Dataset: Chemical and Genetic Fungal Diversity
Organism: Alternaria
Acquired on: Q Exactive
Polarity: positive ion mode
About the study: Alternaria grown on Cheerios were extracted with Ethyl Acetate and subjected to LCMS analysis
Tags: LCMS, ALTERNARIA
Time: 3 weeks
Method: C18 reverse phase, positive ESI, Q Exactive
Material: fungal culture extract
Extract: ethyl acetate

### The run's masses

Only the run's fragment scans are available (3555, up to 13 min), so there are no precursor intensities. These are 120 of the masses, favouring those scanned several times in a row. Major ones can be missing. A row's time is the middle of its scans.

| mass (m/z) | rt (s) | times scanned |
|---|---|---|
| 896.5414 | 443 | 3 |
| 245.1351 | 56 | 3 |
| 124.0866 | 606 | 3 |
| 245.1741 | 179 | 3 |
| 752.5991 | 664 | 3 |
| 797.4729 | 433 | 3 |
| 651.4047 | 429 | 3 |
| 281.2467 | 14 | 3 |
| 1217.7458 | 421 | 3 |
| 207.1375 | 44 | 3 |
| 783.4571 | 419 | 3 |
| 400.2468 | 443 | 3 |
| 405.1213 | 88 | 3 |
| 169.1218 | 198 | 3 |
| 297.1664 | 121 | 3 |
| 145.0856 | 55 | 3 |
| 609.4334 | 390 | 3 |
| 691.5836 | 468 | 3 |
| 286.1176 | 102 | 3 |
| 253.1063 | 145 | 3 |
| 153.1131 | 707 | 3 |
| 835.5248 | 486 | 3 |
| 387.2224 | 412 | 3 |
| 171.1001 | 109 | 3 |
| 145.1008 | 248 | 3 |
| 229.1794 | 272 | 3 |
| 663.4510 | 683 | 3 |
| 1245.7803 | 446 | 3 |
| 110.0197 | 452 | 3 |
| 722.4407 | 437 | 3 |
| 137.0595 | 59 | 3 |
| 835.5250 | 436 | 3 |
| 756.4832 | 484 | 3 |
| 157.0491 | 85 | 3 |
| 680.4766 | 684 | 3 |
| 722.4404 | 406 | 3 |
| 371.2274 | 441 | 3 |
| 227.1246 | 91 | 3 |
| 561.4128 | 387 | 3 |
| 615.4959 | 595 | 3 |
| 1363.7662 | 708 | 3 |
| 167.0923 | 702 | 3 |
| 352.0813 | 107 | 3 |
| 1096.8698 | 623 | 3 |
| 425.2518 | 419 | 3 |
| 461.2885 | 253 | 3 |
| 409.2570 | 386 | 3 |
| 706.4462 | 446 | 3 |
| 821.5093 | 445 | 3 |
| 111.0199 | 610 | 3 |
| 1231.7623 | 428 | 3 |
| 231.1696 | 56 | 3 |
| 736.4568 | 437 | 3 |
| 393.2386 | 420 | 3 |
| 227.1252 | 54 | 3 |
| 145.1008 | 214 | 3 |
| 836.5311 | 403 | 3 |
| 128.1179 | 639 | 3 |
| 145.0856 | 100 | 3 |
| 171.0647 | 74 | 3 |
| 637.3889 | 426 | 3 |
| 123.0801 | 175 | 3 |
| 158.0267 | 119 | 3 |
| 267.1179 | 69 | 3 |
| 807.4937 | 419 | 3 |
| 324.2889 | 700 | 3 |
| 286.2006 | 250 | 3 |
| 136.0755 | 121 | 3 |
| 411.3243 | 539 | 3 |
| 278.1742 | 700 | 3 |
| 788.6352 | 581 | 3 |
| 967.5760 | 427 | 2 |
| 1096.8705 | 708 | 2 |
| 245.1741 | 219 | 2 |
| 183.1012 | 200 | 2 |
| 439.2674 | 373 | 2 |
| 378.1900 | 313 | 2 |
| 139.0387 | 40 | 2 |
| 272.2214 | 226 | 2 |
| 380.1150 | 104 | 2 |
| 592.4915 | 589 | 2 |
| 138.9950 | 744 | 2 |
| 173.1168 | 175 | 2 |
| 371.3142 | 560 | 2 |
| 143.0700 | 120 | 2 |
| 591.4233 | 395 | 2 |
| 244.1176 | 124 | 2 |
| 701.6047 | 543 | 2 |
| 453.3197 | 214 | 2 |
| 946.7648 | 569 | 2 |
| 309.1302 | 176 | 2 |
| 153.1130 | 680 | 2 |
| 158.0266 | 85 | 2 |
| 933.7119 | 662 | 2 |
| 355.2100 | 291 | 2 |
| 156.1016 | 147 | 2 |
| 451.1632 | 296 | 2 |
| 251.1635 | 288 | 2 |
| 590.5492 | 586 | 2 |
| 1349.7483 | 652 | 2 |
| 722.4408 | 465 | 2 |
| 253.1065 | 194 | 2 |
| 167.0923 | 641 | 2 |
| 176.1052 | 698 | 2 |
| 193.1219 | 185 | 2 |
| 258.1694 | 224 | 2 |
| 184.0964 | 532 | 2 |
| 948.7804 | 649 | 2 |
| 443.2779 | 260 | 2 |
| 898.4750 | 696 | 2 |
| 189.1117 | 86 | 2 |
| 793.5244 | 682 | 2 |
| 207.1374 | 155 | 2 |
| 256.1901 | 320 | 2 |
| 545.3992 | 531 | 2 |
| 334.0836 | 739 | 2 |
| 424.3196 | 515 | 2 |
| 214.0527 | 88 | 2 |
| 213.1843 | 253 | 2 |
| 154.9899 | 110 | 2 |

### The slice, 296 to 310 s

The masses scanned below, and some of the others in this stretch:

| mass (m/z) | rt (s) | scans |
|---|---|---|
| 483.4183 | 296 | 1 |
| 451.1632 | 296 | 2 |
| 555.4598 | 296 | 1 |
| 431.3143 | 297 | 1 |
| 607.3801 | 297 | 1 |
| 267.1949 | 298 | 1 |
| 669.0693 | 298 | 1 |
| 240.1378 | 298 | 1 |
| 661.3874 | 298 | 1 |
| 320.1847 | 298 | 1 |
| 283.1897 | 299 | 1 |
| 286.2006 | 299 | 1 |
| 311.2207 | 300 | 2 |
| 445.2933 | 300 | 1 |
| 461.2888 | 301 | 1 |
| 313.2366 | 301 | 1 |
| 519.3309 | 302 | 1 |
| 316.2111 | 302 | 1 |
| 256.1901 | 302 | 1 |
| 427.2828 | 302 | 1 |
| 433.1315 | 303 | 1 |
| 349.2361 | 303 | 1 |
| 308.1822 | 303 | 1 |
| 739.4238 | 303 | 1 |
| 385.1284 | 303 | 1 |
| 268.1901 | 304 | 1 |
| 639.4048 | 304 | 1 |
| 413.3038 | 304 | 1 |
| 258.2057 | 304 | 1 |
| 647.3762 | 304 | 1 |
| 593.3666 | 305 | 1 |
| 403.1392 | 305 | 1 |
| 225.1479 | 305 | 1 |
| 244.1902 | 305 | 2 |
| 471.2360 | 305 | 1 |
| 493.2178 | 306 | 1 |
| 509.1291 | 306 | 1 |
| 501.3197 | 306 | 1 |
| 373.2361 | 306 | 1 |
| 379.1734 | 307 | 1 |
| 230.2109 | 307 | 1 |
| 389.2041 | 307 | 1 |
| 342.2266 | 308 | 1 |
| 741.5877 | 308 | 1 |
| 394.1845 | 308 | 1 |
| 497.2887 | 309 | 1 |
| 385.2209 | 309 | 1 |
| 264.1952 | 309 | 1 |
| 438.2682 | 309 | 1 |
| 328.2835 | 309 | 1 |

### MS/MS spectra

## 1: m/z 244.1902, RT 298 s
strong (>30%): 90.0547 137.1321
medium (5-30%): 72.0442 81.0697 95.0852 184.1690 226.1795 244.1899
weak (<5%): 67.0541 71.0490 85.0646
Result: Ion C13H26NO3+, likely [M+H]+ of C13H25NO3; structure open. Estimated probability 0.93. Class: Carboxylic acids and derivatives.
Annotated peaks:
  72.0442: C3H6NO+ loss of C10H20O2
  81.0697: C6H9+ loss of C7H17NO3
  85.0646: C5H9O+ loss of C8H17NO2
  90.0547: C3H8NO2+ loss of C10H18O
  95.0852: C7H11+ loss of C6H15NO3
  137.1321: C10H17+ loss of C3H9NO3
  184.1690: C11H22NO+ loss of C2H4O2
  226.1795: C13H24NO2+ loss of H2O
  244.1899: precursor
Structure candidates for C13H25NO3 [M+H]+, most likely first:
  Ala-C10:0, CCCCCCCCCC(=O)NC(C)C(=O)O: 0.24
  something else: 0.76

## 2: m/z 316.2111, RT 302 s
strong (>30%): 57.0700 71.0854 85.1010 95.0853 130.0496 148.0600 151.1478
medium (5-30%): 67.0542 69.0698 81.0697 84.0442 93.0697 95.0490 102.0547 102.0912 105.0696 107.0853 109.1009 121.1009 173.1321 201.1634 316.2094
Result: Tentatively the lipid FA 11:0 amide of glutamic acid (C16H29NO5, [M+H]+). Estimated probability 0.51.
Annotated peaks:
  57.0700: C4H9+
  67.0542: C5H7+
  69.0698: C5H9+
  71.0854: C5H11+
  81.0697: C6H9+
  84.0442: C4H6NO+
  85.1010: C6H13+
  93.0697: C7H9+
  95.0490: C6H7O+
  95.0853: C7H11+
  102.0547: C4H8NO2+
  102.0912: C5H12NO+
  105.0696: C8H9+
  107.0853: C8H11+
  109.1009: C8H13+
  130.0496: C5H8NO3+ loss of C11H22O2
  148.0600: C5H10NO4+ loss of C11H20O
  151.1478: C11H19+ loss of C5H11NO5
  173.1321: C13H17+
  201.1634: C15H21+
  316.2094: precursor

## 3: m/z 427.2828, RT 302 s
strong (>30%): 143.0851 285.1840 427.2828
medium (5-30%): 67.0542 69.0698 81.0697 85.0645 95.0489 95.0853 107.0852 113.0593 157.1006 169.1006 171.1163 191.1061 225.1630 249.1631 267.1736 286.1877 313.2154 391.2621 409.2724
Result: Composition C27H39O4+; not identified further. Estimated probability 1.00.
Annotated peaks:
  67.0542: C5H7+
  69.0698: C5H9+
  81.0697: C6H9+
  85.0645: C5H9O+
  95.0489: C6H7O+
  95.0853: C7H11+
  107.0852: C8H11+
  113.0593: C6H9O2+
  143.0851: C11H11+
  157.1006: C12H13+
  169.1006: C13H13+
  171.1163: C13H15+
  191.1061: C12H15O2+
  225.1630: C17H21+
  249.1631: C19H21+ loss of C8H18O4
  267.1736: C19H23O+ loss of C8H16O3
  285.1840: C19H25O2+ loss of C8H14O2
  313.2154: C21H29O2+ loss of C6H10O2
  391.2621: C27H35O2+ loss of 2 H2O
  409.2724: C27H37O3+ loss of H2O
  427.2828: precursor

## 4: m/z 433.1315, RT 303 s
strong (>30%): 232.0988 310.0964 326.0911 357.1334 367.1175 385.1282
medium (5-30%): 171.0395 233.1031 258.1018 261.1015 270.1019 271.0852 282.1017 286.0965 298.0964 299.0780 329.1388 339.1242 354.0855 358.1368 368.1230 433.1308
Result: Ion C23H21N4O3S+, likely [M+H]+ of C23H20N4O3S; structure open. Estimated probability 0.81.
Annotated peaks:
  258.1018: C17H12N3+ loss of C6H9NO3S
  270.1019: C18H12N3+ loss of C5H9NO3S
  282.1017: C19H12N3+ loss of C4H9NO3S
  286.0965: C18H12N3O+ loss of C5H9NO2S
  298.0964: C19H12N3O+ loss of C4H9NO2S
  310.0964: C20H12N3O+ loss of C3H9NO2S
  326.0911: C20H12N3O2+ loss of C3H9NOS
  329.1388: C20H17N4O+ loss of C3H4O2S
  354.0855: C21H12N3O3+
  357.1334: C21H17N4O2+ loss of C2H4OS
  367.1175: C22H15N4O2+
  385.1282: C22H17N4O3+ loss of CH4S
  433.1308: precursor

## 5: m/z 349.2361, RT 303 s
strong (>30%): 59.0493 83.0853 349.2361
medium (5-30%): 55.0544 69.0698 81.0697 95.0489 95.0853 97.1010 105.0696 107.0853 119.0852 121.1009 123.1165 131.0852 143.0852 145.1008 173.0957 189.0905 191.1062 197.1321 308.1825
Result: Ion C21H33O4+, likely [M+H]+ of C21H32O4; structure open. Estimated probability 0.84.
Annotated peaks:
  55.0544: C4H7+
  59.0493: C3H7O+
  69.0698: C5H9+
  81.0697: C6H9+
  83.0853: C6H11+
  95.0489: C6H7O+
  95.0853: C7H11+
  97.1010: C7H13+
  105.0696: C8H9+
  107.0853: C8H11+
  119.0852: C9H11+
  123.1165: C9H15+
  131.0852: C10H11+
  143.0852: C11H11+
  145.1008: C11H13+
  173.0957: C12H13O+ loss of C9H20O3
  189.0905: C12H13O2+ loss of C9H20O2
  191.1062: C12H15O2+ loss of C9H18O2
  349.2361: precursor

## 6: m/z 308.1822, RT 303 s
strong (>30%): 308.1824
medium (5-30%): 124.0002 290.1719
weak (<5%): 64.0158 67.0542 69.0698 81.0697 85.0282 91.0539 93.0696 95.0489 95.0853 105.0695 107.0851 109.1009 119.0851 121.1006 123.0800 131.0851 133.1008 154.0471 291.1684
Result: Ion C15H27NNaO4+, likely [M+Na]+ of C15H27NO4; structure open. Estimated probability 0.95.
Annotated peaks:
  64.0158: C2H3NNa+
  67.0542: C5H7+
  69.0698: C5H9+
  81.0697: C6H9+
  85.0282: C4H5O2+
  91.0539: C7H7+
  93.0696: C7H9+
  95.0489: C6H7O+
  95.0853: C7H11+
  105.0695: C8H9+
  107.0851: C8H11+
  109.1009: C8H13+ loss of C7H14NNaO4
  119.0851: C9H11+
  123.0800: C8H11O+ loss of C7H16NNaO3
  124.0002: C3H3NNaO3+ loss of C12H24O
  131.0851: C10H11+
  133.1008: C10H13+
  154.0471: C5H9NNaO3+ loss of C10H18O
  290.1719: C15H25NNaO3+ loss of H2O
  308.1824: precursor

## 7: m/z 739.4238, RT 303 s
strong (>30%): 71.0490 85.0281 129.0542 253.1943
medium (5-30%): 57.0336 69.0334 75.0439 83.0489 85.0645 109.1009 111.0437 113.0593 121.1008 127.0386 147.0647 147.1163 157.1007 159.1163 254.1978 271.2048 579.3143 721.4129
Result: Tentatively CC1OC(OC2C(OC3CCC4(C)C(=CCC5C4CCC4(C)C5CC5OC6(CCC(CO)CO6)C(C)C54)C3)OC(CO)C(O)C2O)C(O)C(O)C1O or a related isomer (C39H62O13, [M+H]+). Estimated probability 0.52. Class: Steroids and steroid derivatives.
Annotated peaks:
  57.0336: C3H5O+
  69.0334: C4H5O+
  71.0490: C4H7O+
  75.0439: C3H7O2+
  83.0489: C5H7O+
  85.0281: C4H5O2+
  85.0645: C5H9O+
  109.1009: C8H13+
  111.0437: C6H7O2+
  113.0593: C6H9O2+
  127.0386: C6H7O3+
  129.0542: C6H9O3+
  147.0647: C6H11O4+
  147.1163: C11H15+
  157.1007: C12H13+
  159.1163: C12H15+
  253.1943: C19H25+
  271.2048: C19H27O+
  579.3143: C31H47O10+ loss of C8H16O3
  721.4129: C39H61O12+ loss of H2O

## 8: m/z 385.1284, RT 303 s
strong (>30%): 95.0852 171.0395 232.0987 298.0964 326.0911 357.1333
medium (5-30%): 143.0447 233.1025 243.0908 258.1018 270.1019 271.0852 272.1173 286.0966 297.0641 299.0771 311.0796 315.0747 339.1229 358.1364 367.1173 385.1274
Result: Ion C22H17N4O3+, likely [M+H]+ of C22H16N4O3; structure open. Estimated probability 0.96. Class: Indoles and derivatives.
Annotated peaks:
  143.0447: C5H7N2O3+
  232.0987: C16H12N2+•
  243.0908: C17H11N2+ loss of C5H6N2O3
  258.1018: C17H12N3+ loss of C5H5NO3
  270.1019: C18H12N3+ loss of C4H5NO3
  271.0852: C18H11N2O+ loss of C4H6N2O2
  272.1173: C18H14N3+ loss of C4H3NO3
  286.0966: C18H12N3O+ loss of C4H5NO2
  298.0964: C19H12N3O+ loss of C3H5NO2
  311.0796: C20H11N2O2+ loss of C2H6N2O
  315.0747: C19H11N2O3+ loss of C3H6N2
  326.0911: C20H12N3O2+ loss of C2H5NO
  339.1229: C21H15N4O+ loss of CH2O2
  357.1333: C21H17N4O2+ loss of CO
  367.1173: C22H15N4O2+ loss of H2O
  385.1274: precursor
Structure candidates for C22H16N4O3 [M+H]+, most likely first:
  Gliocladin C, CN1C(=O)C(=O)N2C(=CC3(c4c[nH]c5ccccc45)c4ccccc4NC23)C1=O: 0.15
  something else: 0.85

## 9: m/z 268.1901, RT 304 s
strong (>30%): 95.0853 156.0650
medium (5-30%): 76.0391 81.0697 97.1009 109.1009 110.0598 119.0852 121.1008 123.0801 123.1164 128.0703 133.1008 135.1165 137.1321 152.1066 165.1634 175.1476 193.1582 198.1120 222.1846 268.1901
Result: Ion C15H26NO3+, likely [M+H]+ of C15H25NO3; structure open. Estimated probability 0.81.
Annotated peaks:
  76.0391: C2H6NO2+ loss of C13H20O
  81.0697: C6H9+ loss of C9H17NO3
  95.0853: C7H11+ loss of C8H15NO3
  97.1009: C7H13+ loss of C8H13NO3
  109.1009: C8H13+ loss of C7H13NO3
  110.0598: C6H8NO+ loss of C9H18O2
  119.0852: C9H11+ loss of C6H15NO3
  123.0801: C8H11O+ loss of C7H15NO2
  123.1164: C9H15+ loss of C6H11NO3
  128.0703: C6H10NO2+ loss of C9H16O
  133.1008: C10H13+ loss of C5H13NO3
  135.1165: C10H15+ loss of C5H11NO3
  137.1321: C10H17+ loss of C5H9NO3
  152.1066: C9H14NO+ loss of C6H12O2
  156.0650: C7H10NO3+ loss of C8H16
  165.1634: C12H21+ loss of C3H5NO3
  175.1476: C13H19+ loss of C2H7NO3
  193.1582: C13H21O+ loss of C2H5NO2
  198.1120: C10H16NO3+ loss of C5H10
  222.1846: C14H24NO+ loss of CH2O2
  268.1901: precursor

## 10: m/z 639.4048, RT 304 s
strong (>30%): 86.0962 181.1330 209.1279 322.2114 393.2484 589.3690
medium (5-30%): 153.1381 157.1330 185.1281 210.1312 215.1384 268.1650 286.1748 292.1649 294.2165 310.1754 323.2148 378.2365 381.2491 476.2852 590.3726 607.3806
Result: Best ion formula, uncertain: C31H55N6O8+. Estimated probability 0.68.
Annotated peaks:
  86.0962: C5H12N+
  153.1381: C9H17N2+
  157.1330: C8H17N2O+
  181.1330: C10H17N2O+
  185.1281: C9H17N2O2+
  209.1279: C11H17N2O2+
  215.1384: C10H19N2O3+
  268.1650: C13H22N3O3+
  286.1748: C13H24N3O4+
  292.1649: C15H22N3O3+
  294.2165: C16H28N3O2+
  310.1754: C15H24N3O4+
  322.2114: C17H28N3O3+
  381.2491: C19H33N4O4+
  476.2852: C24H38N5O5+ loss of C7H17NO3
  589.3690: C30H49N6O6+
  607.3806: C30H51N6O7+ loss of CH4O

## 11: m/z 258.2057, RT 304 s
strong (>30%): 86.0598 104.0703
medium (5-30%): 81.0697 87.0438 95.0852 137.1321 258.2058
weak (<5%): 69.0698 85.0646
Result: Ion C14H28NO3+, likely [M+H]+ of C14H27NO3; structure open. Estimated probability 0.96.
Annotated peaks:
  81.0697: C6H9+ loss of C8H19NO3
  86.0598: C4H8NO+ loss of C10H20O2
  87.0438: C4H7O2+ loss of C10H21NO
  95.0852: C7H11+ loss of C7H17NO3
  104.0703: C4H10NO2+ loss of C10H18O
  137.1321: C10H17+ loss of C4H11NO3
  258.2058: precursor
Structure candidates for C14H27NO3 [M+H]+, most likely first:
  GABA-C10:0, CCCCCCCCCC(=O)NCCCC(=O)O: 0.20
  something else: 0.80

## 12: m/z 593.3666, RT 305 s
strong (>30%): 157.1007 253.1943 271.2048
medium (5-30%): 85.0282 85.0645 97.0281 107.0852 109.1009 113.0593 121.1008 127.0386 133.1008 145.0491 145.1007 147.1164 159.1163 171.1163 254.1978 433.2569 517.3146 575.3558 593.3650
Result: Composition C33H53O9+; not identified further. Estimated probability 1.00. Class: Steroids and steroid derivatives.
Annotated peaks:
  85.0282: C4H5O2+
  85.0645: C5H9O+
  97.0281: C5H5O2+
  107.0852: C8H11+
  109.1009: C8H13+
  113.0593: C6H9O2+
  127.0386: C6H7O3+
  133.1008: C10H13+
  145.0491: C6H9O4+
  145.1007: C11H13+
  147.1164: C11H15+
  157.1007: C12H13+
  159.1163: C12H15+
  171.1163: C13H15+
  253.1943: C19H25+
  271.2048: C19H27O+
  433.2569: C25H37O6+ loss of C8H16O3
  517.3146: C30H45O7+ loss of C3H8O2
  575.3558: C33H51O8+ loss of H2O
  593.3650: precursor

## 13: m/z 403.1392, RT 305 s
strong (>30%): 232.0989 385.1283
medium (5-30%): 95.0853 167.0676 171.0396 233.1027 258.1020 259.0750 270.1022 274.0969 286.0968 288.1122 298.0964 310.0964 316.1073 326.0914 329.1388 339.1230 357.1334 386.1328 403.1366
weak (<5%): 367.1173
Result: Ion C22H19N4O4+, likely [M+H]+ of C22H18N4O4; structure open. Estimated probability 0.99.
Annotated peaks:
  95.0853: C7H11+
  171.0396: C6H7N2O4+
  232.0989: C16H12N2+•
  258.1020: C17H12N3+ loss of C5H7NO4
  259.0750: C18H11O2+ loss of C4H8N4O2
  270.1022: C18H12N3+ loss of C4H7NO4
  274.0969: C17H12N3O+ loss of C5H7NO3
  286.0968: C18H12N3O+ loss of C4H7NO3
  288.1122: C18H14N3O+ loss of C4H5NO3
  298.0964: C19H12N3O+ loss of C3H7NO3
  310.0964: C20H12N3O+ loss of C2H7NO3
  316.1073: C19H14N3O2+ loss of C3H5NO2
  326.0914: C20H12N3O2+ loss of C2H7NO2
  329.1388: C20H17N4O+ loss of C2H2O3
  339.1230: C21H15N4O+ loss of CH2O2 + H2O
  357.1334: C21H17N4O2+ loss of CH2O2
  367.1173: C22H15N4O2+ loss of 2 H2O
  385.1283: C22H17N4O3+ loss of H2O
  403.1366: precursor

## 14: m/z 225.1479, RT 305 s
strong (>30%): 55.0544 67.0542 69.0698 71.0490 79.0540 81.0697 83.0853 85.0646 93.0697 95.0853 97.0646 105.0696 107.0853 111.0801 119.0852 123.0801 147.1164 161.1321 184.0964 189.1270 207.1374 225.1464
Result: Losses from the precursor: H2O to 207.1374, 2 H2O to 189.1270, CH2O2 + H2O to 161.1321. By mass alone: 161.1321 C12H17+, 147.1164 C11H15+, 123.0801 C8H11O+, 119.0852 C9H11+, 111.0801 C7H11O+, 107.0853 C8H11+, 105.0696 C8H9+, 97.0646 C6H9O+, 95.0853 C7H11+, 93.0697 C7H9+, 85.0646 C5H9O+, 83.0853 C6H11+, 81.0697 C6H9+, 79.0540 C6H7+, 71.0490 C4H7O+, 69.0698 C5H9+, 67.0542 C5H7+, 55.0544 C4H7+.

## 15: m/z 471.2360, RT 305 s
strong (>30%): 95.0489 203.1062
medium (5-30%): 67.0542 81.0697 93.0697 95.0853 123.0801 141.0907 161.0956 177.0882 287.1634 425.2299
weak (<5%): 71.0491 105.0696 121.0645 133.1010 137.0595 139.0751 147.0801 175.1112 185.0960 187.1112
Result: Composition C27H35O7+; not identified further. Estimated probability 0.99.
Annotated peaks:
  67.0542: C5H7+
  71.0491: C4H7O+
  81.0697: C6H9+
  93.0697: C7H9+
  95.0489: C6H7O+
  95.0853: C7H11+
  105.0696: C8H9+
  121.0645: C8H9O+
  123.0801: C8H11O+
  137.0595: C8H9O2+
  139.0751: C8H11O2+
  141.0907: C8H13O2+
  147.0801: C10H11O+
  161.0956: C11H13O+
  185.0960: C13H13O+
  203.1062: C13H15O2+
  287.1634: C18H23O3+ loss of C9H12O4
  425.2299: C26H33O5+ loss of CH2O2

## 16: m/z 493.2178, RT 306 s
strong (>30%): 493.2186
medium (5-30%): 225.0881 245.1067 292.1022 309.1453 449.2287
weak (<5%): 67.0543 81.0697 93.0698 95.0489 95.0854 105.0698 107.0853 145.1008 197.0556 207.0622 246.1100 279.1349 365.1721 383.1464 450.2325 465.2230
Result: Composition C27H34NaO7+; not identified further. Another ion of the same compound would help confirm this. Estimated probability 0.97.
Annotated peaks:
  67.0543: C5H7+
  81.0697: C6H9+
  93.0698: C7H9+
  95.0489: C6H7O+
  95.0854: C7H11+
  105.0698: C8H9+
  107.0853: C8H11+
  145.1008: C11H13+
  207.0622: C9H12NaO4+
  225.0881: C13H14NaO2+
  279.1349: C17H20NaO2+
  309.1453: C18H22NaO3+ loss of C9H12O4
  449.2287: C26H34NaO5+ loss of CO2
  465.2230: C26H34NaO6+ loss of CO
  493.2186: precursor

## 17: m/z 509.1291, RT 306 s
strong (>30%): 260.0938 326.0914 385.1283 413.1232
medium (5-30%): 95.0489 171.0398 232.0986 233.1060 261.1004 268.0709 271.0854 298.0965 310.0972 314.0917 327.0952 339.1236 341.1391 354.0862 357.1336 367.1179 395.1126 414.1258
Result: By mass alone: 171.0398 C6H7N2O4+, 95.0489 C6H7O+.

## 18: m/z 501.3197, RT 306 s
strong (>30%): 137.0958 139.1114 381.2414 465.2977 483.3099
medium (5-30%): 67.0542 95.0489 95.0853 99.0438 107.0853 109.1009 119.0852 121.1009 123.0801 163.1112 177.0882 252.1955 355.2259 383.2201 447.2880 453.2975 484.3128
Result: Composition C30H45O6+; not identified further. Estimated probability 1.00.
Annotated peaks:
  67.0542: C5H7+
  95.0489: C6H7O+
  95.0853: C7H11+
  99.0438: C5H7O2+
  107.0853: C8H11+
  109.1009: C8H13+
  119.0852: C9H11+
  123.0801: C8H11O+
  137.0958: C9H13O+
  139.1114: C9H15O+
  163.1112: C11H15O+
  355.2259: C23H31O3+ loss of C7H14O3
  381.2414: C25H33O3+ loss of C5H12O3
  383.2201: C24H31O4+ loss of C6H14O2
  447.2880: C30H39O3+ loss of 3 H2O
  453.2975: C29H41O4+ loss of CH4O2
  465.2977: C30H41O4+ loss of 2 H2O
  483.3099: C30H43O5+ loss of H2O

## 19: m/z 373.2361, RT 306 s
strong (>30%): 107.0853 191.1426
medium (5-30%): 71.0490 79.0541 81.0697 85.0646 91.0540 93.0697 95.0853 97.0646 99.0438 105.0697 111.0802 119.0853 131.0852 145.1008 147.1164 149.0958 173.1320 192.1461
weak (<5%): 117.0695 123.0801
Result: Ion C23H33O4+, likely [M+H]+ of C23H32O4; structure open. Estimated probability 0.85.
Annotated peaks:
  71.0490: C4H7O+
  79.0541: C6H7+
  81.0697: C6H9+
  85.0646: C5H9O+
  91.0540: C7H7+
  93.0697: C7H9+
  95.0853: C7H11+
  97.0646: C6H9O+
  99.0438: C5H7O2+
  105.0697: C8H9+
  107.0853: C8H11+
  111.0802: C7H11O+
  117.0695: C9H9+
  119.0853: C9H11+
  123.0801: C8H11O+
  131.0852: C10H11+
  145.1008: C11H13+
  147.1164: C11H15+
  149.0958: C10H13O+
  173.1320: C13H17+
  191.1426: C13H19O+ loss of C10H14O3
Structure candidates for C23H32O4 [M+H]+, most likely first:
  Prorenoate, CC12CCC(=O)C=C1C1CC1C1C2CCC2(C)C1CCC2(O)CCC(=O)O: 0.27
  something else: 0.73

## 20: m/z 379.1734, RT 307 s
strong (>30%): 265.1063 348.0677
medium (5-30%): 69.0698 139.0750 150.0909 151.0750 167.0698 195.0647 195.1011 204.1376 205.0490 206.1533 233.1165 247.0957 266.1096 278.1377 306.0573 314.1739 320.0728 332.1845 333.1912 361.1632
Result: Best ion formula, uncertain: C20H27O7+. Estimated probability 0.84.
Annotated peaks:
  69.0698: C5H9+
  139.0750: C8H11O2+
  151.0750: C9H11O2+
  167.0698: C9H11O3+
  195.0647: C10H11O4+ loss of C10H16O3
  195.1011: C11H15O3+ loss of C9H12O4
  205.0490: C11H9O4+ loss of C9H18O3
  233.1165: C14H17O3+ loss of C6H10O4
  247.0957: C14H15O4+ loss of C6H12O3
  265.1063: C14H17O5+ loss of C6H10O2
  361.1632: C20H25O6+ loss of H2O

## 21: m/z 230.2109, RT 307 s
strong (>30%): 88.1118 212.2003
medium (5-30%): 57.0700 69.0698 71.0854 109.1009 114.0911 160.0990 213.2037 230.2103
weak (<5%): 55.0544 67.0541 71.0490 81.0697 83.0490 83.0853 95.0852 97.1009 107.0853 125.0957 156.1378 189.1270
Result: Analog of 3-hydroxynonanoyl amylamine (CCCCCCC(O)CC(=O)NCCCCC); mass difference -14.0157, -CH2. Ion C13H28NO2+, neutral C13H27NO2. Most simply one CH2 fewer (demethylated form or lower homolog), position undetermined. The link is tentative.
Annotated peaks:
  55.0544: C4H7+ loss of C9H21NO2
  57.0700: C4H9+ loss of C9H19NO2
  67.0541: C5H7+
  69.0698: C5H9+ loss of C8H19NO2
  71.0854: C5H11+ loss of C8H17NO2
  81.0697: C6H9+
  83.0490: C5H7O+
  83.0853: C6H11+ loss of C7H17NO2
  88.1118: C5H14N+ loss of C8H14O2
  95.0852: C7H11+
  97.1009: C7H13+ loss of C6H15NO2
  107.0853: C8H11+
  114.0911: C6H12NO+ loss of C7H16O
  125.0957: C8H13O+
  156.1378: C9H18NO+ loss of C4H10O
  212.2003: C13H26NO+ loss of H2O
  230.2103: precursor

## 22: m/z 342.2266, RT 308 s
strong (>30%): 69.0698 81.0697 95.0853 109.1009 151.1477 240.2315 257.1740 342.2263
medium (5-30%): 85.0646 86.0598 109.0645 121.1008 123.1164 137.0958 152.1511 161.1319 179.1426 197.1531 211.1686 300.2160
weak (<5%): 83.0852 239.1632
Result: Composition C18H32NO5+; not identified further. Estimated probability 0.93.
Annotated peaks:
  69.0698: C5H9+
  81.0697: C6H9+
  83.0852: C6H11+
  85.0646: C5H9O+
  86.0598: C4H8NO+
  95.0853: C7H11+
  109.0645: C7H9O+
  109.1009: C8H13+
  123.1164: C9H15+
  137.0958: C9H13O+
  151.1477: C11H19+ loss of C7H13NO5
  161.1319: C12H17+ loss of C6H15NO5
  179.1426: C12H19O+ loss of C6H13NO4
  197.1531: C12H21O2+ loss of C6H11NO3
  211.1686: C13H23O2+ loss of C5H9NO3
  239.1632: C14H23O3+ loss of C4H9NO2
  240.2315: C15H30NO+ loss of C3H2O4
  257.1740: C14H25O4+ loss of C4H7NO
  300.2160: C16H30NO4+ loss of C2H2O
  342.2263: precursor

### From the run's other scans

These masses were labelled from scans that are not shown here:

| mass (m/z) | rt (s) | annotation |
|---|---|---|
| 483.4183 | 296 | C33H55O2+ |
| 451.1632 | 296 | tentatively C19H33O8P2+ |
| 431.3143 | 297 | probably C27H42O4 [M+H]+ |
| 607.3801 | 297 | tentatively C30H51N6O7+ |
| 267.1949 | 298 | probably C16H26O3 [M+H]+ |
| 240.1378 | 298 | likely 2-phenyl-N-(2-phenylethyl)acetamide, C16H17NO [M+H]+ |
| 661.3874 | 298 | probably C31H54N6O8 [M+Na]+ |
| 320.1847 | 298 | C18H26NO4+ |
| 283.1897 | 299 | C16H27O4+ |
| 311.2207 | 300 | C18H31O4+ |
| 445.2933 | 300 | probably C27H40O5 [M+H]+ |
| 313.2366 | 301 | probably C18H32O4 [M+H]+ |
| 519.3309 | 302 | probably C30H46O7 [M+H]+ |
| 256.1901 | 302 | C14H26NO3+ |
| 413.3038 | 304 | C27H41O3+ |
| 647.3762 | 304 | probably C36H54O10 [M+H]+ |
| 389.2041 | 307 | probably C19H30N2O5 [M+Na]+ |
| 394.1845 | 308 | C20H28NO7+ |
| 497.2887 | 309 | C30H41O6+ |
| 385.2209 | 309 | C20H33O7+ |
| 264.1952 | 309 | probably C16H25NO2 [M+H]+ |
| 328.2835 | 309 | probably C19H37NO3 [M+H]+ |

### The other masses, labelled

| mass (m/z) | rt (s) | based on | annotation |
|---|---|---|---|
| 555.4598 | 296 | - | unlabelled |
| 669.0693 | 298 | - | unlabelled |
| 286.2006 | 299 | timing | probably [M+H]+ of the molecule that gives 308.1822 (C15H27NO4) |
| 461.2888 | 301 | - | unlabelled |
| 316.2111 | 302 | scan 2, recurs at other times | tentatively FA 11:0 amide of glutamic acid, C16H29NO5 [M+H]+ (perhaps background, or a peak's tail) |
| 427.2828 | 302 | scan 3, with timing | probably [M+H-H2O]+ of the molecule that gives 445.2933 (C27H40O5) |
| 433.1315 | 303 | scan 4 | probably C23H20N4O3S [M+H]+ |
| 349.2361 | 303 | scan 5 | probably C21H32O4 [M+H]+ |
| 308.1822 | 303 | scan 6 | probably C15H27NO4 [M+Na]+ |
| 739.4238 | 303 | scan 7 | tentatively CC1OC(OC2C(OC3CCC4(C)C(=CCC5C4CCC4(C)C5CC5OC6(CCC(CO)CO6)C(C)C54)C3)OC(CO)C(O)C2O)C(O)C(O)C1O or an isomer, C39H62O13 [M+H]+ |
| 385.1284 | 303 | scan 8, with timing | probably [M+H-H2O]+ of the molecule that gives 403.1392 (C22H18N4O4) |
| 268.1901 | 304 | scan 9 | probably C15H25NO3 [M+H]+ |
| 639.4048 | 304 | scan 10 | tentatively C31H55N6O8+ |
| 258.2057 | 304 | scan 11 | probably C14H27NO3 [M+H]+ |
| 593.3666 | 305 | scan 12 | C33H53O9+ |
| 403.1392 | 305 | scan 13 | probably C22H18N4O4 [M+H]+ |
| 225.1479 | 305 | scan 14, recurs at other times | unlabelled (perhaps background, or a peak's tail) |
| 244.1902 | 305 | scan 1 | probably C13H25NO3 [M+H]+ |
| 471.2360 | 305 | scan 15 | C27H35O7+ |
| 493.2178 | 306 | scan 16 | probably C27H34NaO7+ |
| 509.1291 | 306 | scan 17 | unlabelled |
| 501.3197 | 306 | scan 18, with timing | probably [M+H-H2O]+ of the molecule that gives 519.3309 (C30H46O7) |
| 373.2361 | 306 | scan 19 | probably C23H32O4 [M+H]+ |
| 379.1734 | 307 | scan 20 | tentatively C20H27O7+ |
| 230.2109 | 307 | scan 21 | C13H28NO2+ |
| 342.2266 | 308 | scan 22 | C18H32NO5+ |
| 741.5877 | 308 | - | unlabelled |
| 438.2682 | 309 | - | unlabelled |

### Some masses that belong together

- At 300 s, 2 masses probably come from one molecule, C27H40O5: 445.2933 [M+H]+ and 427.2828 [M+H-H2O]+.
- At 302 s, 2 masses probably come from one molecule, C30H46O7: 519.3309 [M+H]+ and 501.3197 [M+H-H2O]+.
- At 303 s, 2 masses probably come from one molecule, C15H27NO4: 308.1822 [M+Na]+ and 286.2006 [M+H]+.
- At 305 s, 2 masses probably come from one molecule, C22H18N4O4: 403.1392 [M+H]+ and 385.1284 [M+H-H2O]+.